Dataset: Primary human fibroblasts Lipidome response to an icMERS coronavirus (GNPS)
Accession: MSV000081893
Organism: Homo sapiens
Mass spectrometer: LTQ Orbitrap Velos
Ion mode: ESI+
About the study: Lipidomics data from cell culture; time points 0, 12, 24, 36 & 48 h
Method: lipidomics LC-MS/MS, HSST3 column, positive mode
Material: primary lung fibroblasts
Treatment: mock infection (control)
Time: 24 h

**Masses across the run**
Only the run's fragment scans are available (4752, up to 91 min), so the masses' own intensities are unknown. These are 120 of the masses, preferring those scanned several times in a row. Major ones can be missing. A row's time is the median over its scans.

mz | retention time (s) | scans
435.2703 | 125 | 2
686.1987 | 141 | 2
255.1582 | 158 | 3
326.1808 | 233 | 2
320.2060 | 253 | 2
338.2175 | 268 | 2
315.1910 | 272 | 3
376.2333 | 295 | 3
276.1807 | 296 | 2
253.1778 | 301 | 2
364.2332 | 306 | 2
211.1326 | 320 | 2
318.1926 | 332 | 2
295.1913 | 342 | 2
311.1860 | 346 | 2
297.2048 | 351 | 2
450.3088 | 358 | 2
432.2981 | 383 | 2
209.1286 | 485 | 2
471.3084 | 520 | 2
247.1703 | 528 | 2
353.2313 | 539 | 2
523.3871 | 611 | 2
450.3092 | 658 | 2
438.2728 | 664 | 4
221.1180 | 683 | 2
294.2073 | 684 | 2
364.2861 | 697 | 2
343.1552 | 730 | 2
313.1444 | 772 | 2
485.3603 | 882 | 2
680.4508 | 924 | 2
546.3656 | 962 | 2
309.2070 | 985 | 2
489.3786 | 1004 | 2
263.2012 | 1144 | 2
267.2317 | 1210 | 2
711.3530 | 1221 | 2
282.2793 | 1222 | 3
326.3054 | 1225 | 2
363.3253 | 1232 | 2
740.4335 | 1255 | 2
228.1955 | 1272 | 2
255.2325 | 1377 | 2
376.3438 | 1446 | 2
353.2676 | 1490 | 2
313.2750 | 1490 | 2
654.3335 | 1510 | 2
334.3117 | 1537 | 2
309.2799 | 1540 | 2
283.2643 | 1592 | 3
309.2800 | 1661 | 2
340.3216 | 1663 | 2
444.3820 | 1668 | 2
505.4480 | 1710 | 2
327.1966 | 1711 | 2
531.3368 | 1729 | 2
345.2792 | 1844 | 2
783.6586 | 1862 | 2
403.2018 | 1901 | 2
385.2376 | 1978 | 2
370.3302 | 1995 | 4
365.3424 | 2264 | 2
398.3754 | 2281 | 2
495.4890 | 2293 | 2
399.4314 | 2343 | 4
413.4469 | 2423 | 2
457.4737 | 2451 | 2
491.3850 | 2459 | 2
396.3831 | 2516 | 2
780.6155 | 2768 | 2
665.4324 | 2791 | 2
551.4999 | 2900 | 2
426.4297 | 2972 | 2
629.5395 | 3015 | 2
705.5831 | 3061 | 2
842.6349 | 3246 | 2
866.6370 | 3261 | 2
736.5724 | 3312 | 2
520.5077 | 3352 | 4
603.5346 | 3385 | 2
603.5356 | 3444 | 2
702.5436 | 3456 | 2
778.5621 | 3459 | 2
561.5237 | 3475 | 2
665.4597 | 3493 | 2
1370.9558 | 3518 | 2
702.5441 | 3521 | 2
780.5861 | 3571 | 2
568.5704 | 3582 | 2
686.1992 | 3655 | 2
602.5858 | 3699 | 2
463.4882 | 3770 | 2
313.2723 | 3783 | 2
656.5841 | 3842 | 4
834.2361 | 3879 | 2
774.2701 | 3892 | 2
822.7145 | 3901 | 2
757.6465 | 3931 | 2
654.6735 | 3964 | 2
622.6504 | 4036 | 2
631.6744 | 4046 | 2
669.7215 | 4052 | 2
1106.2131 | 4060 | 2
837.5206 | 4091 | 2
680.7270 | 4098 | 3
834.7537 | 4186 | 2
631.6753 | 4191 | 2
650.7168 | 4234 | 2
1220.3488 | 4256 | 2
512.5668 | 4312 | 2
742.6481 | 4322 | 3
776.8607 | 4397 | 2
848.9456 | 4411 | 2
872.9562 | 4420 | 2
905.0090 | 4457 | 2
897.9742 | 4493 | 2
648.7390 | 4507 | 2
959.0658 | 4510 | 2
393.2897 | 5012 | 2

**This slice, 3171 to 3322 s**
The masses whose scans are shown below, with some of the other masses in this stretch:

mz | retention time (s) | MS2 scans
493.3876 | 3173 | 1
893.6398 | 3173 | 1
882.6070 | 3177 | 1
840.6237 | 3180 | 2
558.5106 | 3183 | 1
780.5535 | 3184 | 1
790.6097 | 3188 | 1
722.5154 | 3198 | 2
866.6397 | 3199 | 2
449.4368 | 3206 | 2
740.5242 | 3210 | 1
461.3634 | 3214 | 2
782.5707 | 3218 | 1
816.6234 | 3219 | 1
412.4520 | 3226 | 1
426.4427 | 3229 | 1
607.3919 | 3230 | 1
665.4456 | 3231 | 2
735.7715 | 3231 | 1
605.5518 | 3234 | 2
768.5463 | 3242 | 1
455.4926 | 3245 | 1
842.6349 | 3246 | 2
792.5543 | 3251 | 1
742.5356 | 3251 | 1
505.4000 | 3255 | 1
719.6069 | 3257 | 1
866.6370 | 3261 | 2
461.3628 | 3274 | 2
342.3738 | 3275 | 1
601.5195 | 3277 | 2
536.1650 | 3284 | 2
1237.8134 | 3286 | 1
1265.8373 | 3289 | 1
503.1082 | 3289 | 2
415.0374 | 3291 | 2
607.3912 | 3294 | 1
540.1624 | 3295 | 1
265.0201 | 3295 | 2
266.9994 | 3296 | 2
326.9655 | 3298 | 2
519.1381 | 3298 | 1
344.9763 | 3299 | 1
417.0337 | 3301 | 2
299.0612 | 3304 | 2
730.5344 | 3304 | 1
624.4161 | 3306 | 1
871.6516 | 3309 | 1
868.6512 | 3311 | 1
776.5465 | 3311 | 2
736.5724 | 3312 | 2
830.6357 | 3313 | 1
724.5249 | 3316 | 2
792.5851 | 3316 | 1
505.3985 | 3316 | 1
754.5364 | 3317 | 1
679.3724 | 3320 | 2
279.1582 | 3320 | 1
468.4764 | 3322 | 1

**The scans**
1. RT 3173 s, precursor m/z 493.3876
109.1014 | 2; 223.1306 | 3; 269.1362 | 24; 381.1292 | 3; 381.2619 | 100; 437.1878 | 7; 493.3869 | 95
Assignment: Likely formula C28H54O5 ([M+Na]+, ion C28H54NaO5+).
Assigned peaks: 269.1362 = C12H22NaO5+ | 381.2619 = C20H38NaO5+ | 493.3869 = C28H54NaO5+ precursor
Possible structures for C28H54O5 [M+Na]+ (probability): dioctyl 2-(8-hydroxyoctyl)-2-methylpropanedioate, CCCCCCCCOC(=O)C(C)(CCCCCCCCO)C(=O)OCCCCCCCC: 0.05 | 2-ethylhexyl 6-[6-(2-ethylhexoxy)-6-oxohexoxy]hexanoate, CCCCC(CC)COC(=O)CCCCCOCCCCCC(=O)OCC(CC)CCCC: 0.05 | none of these: 0.90

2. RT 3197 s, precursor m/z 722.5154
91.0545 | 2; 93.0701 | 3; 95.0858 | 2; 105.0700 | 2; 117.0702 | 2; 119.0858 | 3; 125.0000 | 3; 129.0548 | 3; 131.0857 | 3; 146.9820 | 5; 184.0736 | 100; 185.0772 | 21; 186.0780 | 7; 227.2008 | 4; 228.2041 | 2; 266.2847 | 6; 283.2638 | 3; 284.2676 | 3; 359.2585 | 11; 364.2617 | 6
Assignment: The ion is C41H73NO7P+.
Assigned peaks: 184.0736 = C5H15NO4P+ | 266.2847 = C18H36N+ | 359.2585 = C23H35O3+

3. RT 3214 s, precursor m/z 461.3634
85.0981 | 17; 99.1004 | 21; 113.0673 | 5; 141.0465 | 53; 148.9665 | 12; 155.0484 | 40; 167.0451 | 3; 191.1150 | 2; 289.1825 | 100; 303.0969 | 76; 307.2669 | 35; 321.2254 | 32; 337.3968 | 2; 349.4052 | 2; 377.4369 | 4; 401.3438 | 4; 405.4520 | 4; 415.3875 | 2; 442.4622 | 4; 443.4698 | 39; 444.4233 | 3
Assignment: The ion is C29H49O4+. A better scan would help confirm this. Some main peaks are unassigned, so the spectrum may be mixed.

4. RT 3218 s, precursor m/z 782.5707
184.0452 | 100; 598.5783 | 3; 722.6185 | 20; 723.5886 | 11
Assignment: Best ion formula, uncertain: C44H81NO8P+.

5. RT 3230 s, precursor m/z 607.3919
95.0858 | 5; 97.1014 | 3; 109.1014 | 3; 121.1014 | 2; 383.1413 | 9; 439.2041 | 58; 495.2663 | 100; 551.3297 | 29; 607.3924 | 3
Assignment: Likely formula C38H55O4P ([M+H]+, ion C38H56O4P+). Likely class: Organic phosphoric acids and derivatives.
Assigned peaks: 95.0858 = C7H11+ | 383.1413 = C22H24O4P+ | 439.2041 = C26H32O4P+ | 495.2663 = C30H40O4P+ | 551.3297 = C34H48O4P+ | 607.3924 = C38H56O4P+ precursor
Possible structures for C38H55O4P [M+H]+ (probability): CC(C)(C)c1ccc(OP(=O)(Oc2ccc(C(C)(C)C)cc2C(C)(C)C)Oc2ccc(C(C)(C)C)cc2C(C)(C)C)cc1 (in silico): 0.16 | (2-tert-butylphenyl) bis(2,4-ditert-butylphenyl) phosphate, CC(C)(C)c1ccc(OP(=O)(Oc2ccccc2C(C)(C)C)Oc2ccc(C(C)(C)C)cc2C(C)(C)C)c(C(C)(C)C)c1: 0.04 | none of these: 0.80

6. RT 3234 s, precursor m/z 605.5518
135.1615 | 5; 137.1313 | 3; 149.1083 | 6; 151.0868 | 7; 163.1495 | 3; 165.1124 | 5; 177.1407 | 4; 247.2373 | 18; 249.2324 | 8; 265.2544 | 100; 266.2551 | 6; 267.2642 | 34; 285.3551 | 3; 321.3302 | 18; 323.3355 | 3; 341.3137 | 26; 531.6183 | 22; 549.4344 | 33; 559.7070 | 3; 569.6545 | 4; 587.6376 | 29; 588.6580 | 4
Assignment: Best ion formula, uncertain: C39H73O4+.

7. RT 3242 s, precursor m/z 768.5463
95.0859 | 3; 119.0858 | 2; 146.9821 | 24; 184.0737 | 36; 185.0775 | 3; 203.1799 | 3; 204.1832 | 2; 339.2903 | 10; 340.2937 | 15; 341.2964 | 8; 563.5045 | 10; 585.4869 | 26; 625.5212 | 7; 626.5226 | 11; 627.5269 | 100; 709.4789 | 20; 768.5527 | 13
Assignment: Best ion formula, uncertain: C41H80NNaO8P+. A better scan would help confirm this.
Assigned peaks: 146.9821 = C2H5NaO4P+ | 709.4789 = C38H71NaO8P+ | 768.5527 = C41H80NNaO8P+ precursor

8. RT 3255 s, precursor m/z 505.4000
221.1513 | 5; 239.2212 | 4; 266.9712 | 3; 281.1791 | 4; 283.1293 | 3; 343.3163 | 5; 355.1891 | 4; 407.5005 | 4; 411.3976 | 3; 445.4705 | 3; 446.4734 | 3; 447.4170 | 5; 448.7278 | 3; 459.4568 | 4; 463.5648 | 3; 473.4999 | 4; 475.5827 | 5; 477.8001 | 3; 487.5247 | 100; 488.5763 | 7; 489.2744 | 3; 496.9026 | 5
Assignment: Best ion formula, uncertain: C30H53N2O4+. A better scan would help confirm this. Some main peaks are unassigned, so the spectrum may be mixed.

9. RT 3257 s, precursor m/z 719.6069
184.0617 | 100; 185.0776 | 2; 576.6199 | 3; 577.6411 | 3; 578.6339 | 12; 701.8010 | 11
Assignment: Best ion formula, uncertain: C40H84N2O6P+. A better scan would help confirm this.

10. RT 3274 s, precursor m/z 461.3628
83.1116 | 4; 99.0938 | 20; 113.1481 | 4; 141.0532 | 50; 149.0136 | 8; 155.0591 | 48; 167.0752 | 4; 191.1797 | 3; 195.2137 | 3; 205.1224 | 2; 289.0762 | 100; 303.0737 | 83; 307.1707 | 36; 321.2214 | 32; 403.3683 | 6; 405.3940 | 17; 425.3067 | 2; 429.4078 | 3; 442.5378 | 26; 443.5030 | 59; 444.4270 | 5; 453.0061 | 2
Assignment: The ion is C29H49O4+. A better scan would help confirm this. Some main peaks are unassigned, so the spectrum may be mixed.

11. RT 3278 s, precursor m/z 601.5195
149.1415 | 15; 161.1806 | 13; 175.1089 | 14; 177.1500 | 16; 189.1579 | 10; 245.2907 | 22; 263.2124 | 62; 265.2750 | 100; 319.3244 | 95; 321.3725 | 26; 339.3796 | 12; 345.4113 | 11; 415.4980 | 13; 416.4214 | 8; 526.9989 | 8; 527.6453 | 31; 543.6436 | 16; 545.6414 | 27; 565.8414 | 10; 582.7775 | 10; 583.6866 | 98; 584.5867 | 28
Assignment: Best ion formula, uncertain: C39H69O4+.

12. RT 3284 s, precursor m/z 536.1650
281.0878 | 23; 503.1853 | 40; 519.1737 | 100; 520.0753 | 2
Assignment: Reads as siloxane background ion. A better scan would help confirm this.

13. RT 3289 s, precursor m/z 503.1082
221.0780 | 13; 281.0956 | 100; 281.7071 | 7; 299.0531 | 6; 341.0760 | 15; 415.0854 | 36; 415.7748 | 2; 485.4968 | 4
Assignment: Reads as siloxane background ion. A better scan would help confirm this.

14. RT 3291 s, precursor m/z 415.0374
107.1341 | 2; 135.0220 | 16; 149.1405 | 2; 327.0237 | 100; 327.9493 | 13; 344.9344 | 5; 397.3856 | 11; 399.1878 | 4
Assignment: Reads as inorganic or metal-containing ion. A better scan would help confirm this.

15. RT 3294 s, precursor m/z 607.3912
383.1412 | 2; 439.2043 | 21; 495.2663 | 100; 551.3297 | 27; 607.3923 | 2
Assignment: Likely formula C38H55O4P ([M+H]+, ion C38H56O4P+). Likely class: Organic phosphoric acids and derivatives.
Assigned peaks: 439.2043 = C26H32O4P+ | 495.2663 = C30H40O4P+ | 551.3297 = C34H48O4P+ | 607.3923 = C38H56O4P+ precursor
Possible structures for C38H55O4P [M+H]+ (probability): CC(C)(C)c1ccc(OP(=O)(Oc2ccc(C(C)(C)C)cc2C(C)(C)C)Oc2ccc(C(C)(C)C)cc2C(C)(C)C)cc1 (in silico): 0.16 | (2-tert-butylphenyl) bis(2,4-ditert-butylphenyl) phosphate, CC(C)(C)c1ccc(OP(=O)(Oc2ccccc2C(C)(C)C)Oc2ccc(C(C)(C)C)cc2C(C)(C)C)c(C(C)(C)C)c1: 0.04 | none of these: 0.80

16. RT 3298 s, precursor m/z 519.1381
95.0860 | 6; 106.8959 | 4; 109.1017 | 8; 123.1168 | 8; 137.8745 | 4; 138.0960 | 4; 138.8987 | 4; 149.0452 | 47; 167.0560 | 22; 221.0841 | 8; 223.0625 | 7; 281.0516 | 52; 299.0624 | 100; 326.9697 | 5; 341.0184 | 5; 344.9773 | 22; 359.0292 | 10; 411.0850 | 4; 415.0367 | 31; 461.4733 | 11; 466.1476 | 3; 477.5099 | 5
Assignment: Low-mass fragments fit 123.1168 C9H15+, 109.1017 C8H13+, 95.0860 C7H11+. No formula scored well. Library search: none.

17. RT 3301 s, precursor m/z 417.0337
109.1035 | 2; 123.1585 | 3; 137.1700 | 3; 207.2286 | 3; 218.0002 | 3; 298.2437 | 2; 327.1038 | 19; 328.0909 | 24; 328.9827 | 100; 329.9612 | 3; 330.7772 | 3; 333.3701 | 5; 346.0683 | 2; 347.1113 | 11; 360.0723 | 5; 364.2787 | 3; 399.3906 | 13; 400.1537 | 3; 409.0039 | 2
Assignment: Reads as inorganic or metal-containing ion. A better scan would help confirm this.

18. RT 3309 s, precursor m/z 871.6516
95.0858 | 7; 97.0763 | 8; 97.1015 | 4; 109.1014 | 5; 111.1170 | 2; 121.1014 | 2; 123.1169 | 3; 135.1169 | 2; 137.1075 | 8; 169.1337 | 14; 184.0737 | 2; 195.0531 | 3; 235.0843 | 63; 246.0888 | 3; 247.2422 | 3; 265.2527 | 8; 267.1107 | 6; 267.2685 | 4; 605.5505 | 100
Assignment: Low-mass fragments fit 137.1075 C8H13N2+, 97.0763 C5H9N2+, 95.0858 C7H11+. No formula scored well. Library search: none.

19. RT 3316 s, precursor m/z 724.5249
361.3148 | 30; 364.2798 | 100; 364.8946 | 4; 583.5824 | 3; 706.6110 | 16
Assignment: A weak lead: PE 36:3, C41H76NO8P, [M+H-H2O]+. A better scan would help confirm this.

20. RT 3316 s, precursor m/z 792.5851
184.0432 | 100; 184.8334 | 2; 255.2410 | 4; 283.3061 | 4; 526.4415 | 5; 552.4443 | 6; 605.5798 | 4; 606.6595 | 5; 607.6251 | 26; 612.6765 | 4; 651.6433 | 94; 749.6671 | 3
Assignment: Best ion formula, uncertain: C46H83NO7P+. A better scan would help confirm this.

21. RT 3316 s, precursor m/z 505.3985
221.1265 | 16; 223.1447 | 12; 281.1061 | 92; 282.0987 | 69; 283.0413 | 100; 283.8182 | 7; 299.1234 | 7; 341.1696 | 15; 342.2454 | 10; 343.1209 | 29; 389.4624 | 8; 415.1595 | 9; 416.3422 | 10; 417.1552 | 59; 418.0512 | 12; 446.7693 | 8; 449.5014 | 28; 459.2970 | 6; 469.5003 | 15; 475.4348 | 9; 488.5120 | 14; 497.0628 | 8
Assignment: Reads as siloxane background ion. A better scan would help confirm this.

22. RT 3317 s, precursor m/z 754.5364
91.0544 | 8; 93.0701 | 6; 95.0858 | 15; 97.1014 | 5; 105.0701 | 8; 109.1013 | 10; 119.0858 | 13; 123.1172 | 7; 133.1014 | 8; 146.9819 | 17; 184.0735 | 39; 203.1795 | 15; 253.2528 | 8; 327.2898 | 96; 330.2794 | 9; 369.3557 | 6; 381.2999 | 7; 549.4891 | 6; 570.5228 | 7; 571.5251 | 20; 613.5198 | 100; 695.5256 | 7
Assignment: Best ion formula, uncertain: C42H77NO8P+. A better scan would help confirm this.
Assigned peaks: 91.0544 = C7H7+ | 93.0701 = C7H9+ | 95.0858 = C7H11+ | 97.1014 = C7H13+ | 105.0701 = C8H9+ | 109.1013 = C8H13+ | 119.0858 = C9H11+ | 123.1172 = C9H15+ | 133.1014 = C10H13+ | 184.0735 = C5H15NO4P+ | 203.1795 = C15H23+ | 253.2528 = C17H33O+ | 327.2898 = C20H39O3+ | 330.2794 = C22H36NO+ | 381.2999 = C23H41O4+ | 549.4891 = C35H65O4+ | 613.5198 = C40H69O4+

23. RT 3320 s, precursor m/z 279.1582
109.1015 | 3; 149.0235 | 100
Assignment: Tentatively Dibutyl phthalate, CCCCOC(=O)c1ccccc1C(=O)OCCCC or a related isomer (C16H22O4, [M+H]+). Likely class: Benzene and substituted derivatives.
Assigned peaks: 149.0235 = C8H5O3+

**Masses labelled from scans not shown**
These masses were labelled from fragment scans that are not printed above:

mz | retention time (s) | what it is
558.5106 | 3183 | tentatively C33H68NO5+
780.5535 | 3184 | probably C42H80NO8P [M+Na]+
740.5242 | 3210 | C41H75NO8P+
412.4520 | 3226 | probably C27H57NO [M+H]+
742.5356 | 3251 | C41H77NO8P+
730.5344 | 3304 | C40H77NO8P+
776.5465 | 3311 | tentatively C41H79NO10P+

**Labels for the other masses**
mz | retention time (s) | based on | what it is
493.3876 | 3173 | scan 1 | probably C28H54O5 [M+Na]+
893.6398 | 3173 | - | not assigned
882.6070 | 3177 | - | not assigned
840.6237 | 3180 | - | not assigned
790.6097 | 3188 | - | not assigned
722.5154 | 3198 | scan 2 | C41H73NO7P+
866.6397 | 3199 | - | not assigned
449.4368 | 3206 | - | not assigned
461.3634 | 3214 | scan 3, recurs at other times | probably C29H49O4+ (the spectrum may be mixed) (perhaps background, or a peak's tail)
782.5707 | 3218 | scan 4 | tentatively C44H81NO8P+
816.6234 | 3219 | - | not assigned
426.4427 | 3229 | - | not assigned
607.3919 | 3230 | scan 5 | probably C38H55O4P [M+H]+
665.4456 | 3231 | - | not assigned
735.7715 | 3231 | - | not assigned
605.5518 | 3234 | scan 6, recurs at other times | tentatively C39H73O4+ (perhaps background, or a peak's tail)
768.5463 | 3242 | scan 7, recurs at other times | tentatively C41H80NNaO8P+ (perhaps background, or a peak's tail)
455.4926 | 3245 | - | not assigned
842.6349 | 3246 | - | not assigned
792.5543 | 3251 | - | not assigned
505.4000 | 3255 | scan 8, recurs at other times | tentatively C30H53N2O4+ (the spectrum may be mixed) (perhaps background, or a peak's tail)
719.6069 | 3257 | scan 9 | tentatively C40H84N2O6P+
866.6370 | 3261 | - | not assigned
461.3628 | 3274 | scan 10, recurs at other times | probably C29H49O4+ (the spectrum may be mixed) (perhaps background, or a peak's tail)
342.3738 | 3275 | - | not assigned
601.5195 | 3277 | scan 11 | tentatively C39H69O4+
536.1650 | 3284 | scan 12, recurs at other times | probably a siloxane background ion (perhaps background, or a peak's tail)
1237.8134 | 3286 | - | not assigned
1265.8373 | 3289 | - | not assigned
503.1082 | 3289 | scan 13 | probably a siloxane background ion
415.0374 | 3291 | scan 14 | probably an inorganic or metal-containing ion
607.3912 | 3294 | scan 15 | probably C38H55O4P [M+H]+
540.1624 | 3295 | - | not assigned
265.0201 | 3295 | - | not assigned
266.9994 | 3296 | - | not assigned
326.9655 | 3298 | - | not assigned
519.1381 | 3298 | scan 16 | not assigned
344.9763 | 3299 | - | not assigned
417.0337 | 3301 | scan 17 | probably an inorganic or metal-containing ion
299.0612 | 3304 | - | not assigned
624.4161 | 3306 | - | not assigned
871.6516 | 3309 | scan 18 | not assigned
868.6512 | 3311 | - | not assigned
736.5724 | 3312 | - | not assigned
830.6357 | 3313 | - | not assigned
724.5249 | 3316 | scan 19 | tentatively PE 36:3, C41H76NO8P [M+H-H2O]+
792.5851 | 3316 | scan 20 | tentatively C46H83NO7P+
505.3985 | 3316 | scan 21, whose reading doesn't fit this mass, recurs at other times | not assigned (perhaps background, or a peak's tail)
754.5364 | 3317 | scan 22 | tentatively C42H77NO8P+
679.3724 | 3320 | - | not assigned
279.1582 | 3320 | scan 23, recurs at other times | tentatively Dibutyl phthalate or an isomer, C16H22O4 [M+H]+, usually a lab contaminant (perhaps background, or a peak's tail)
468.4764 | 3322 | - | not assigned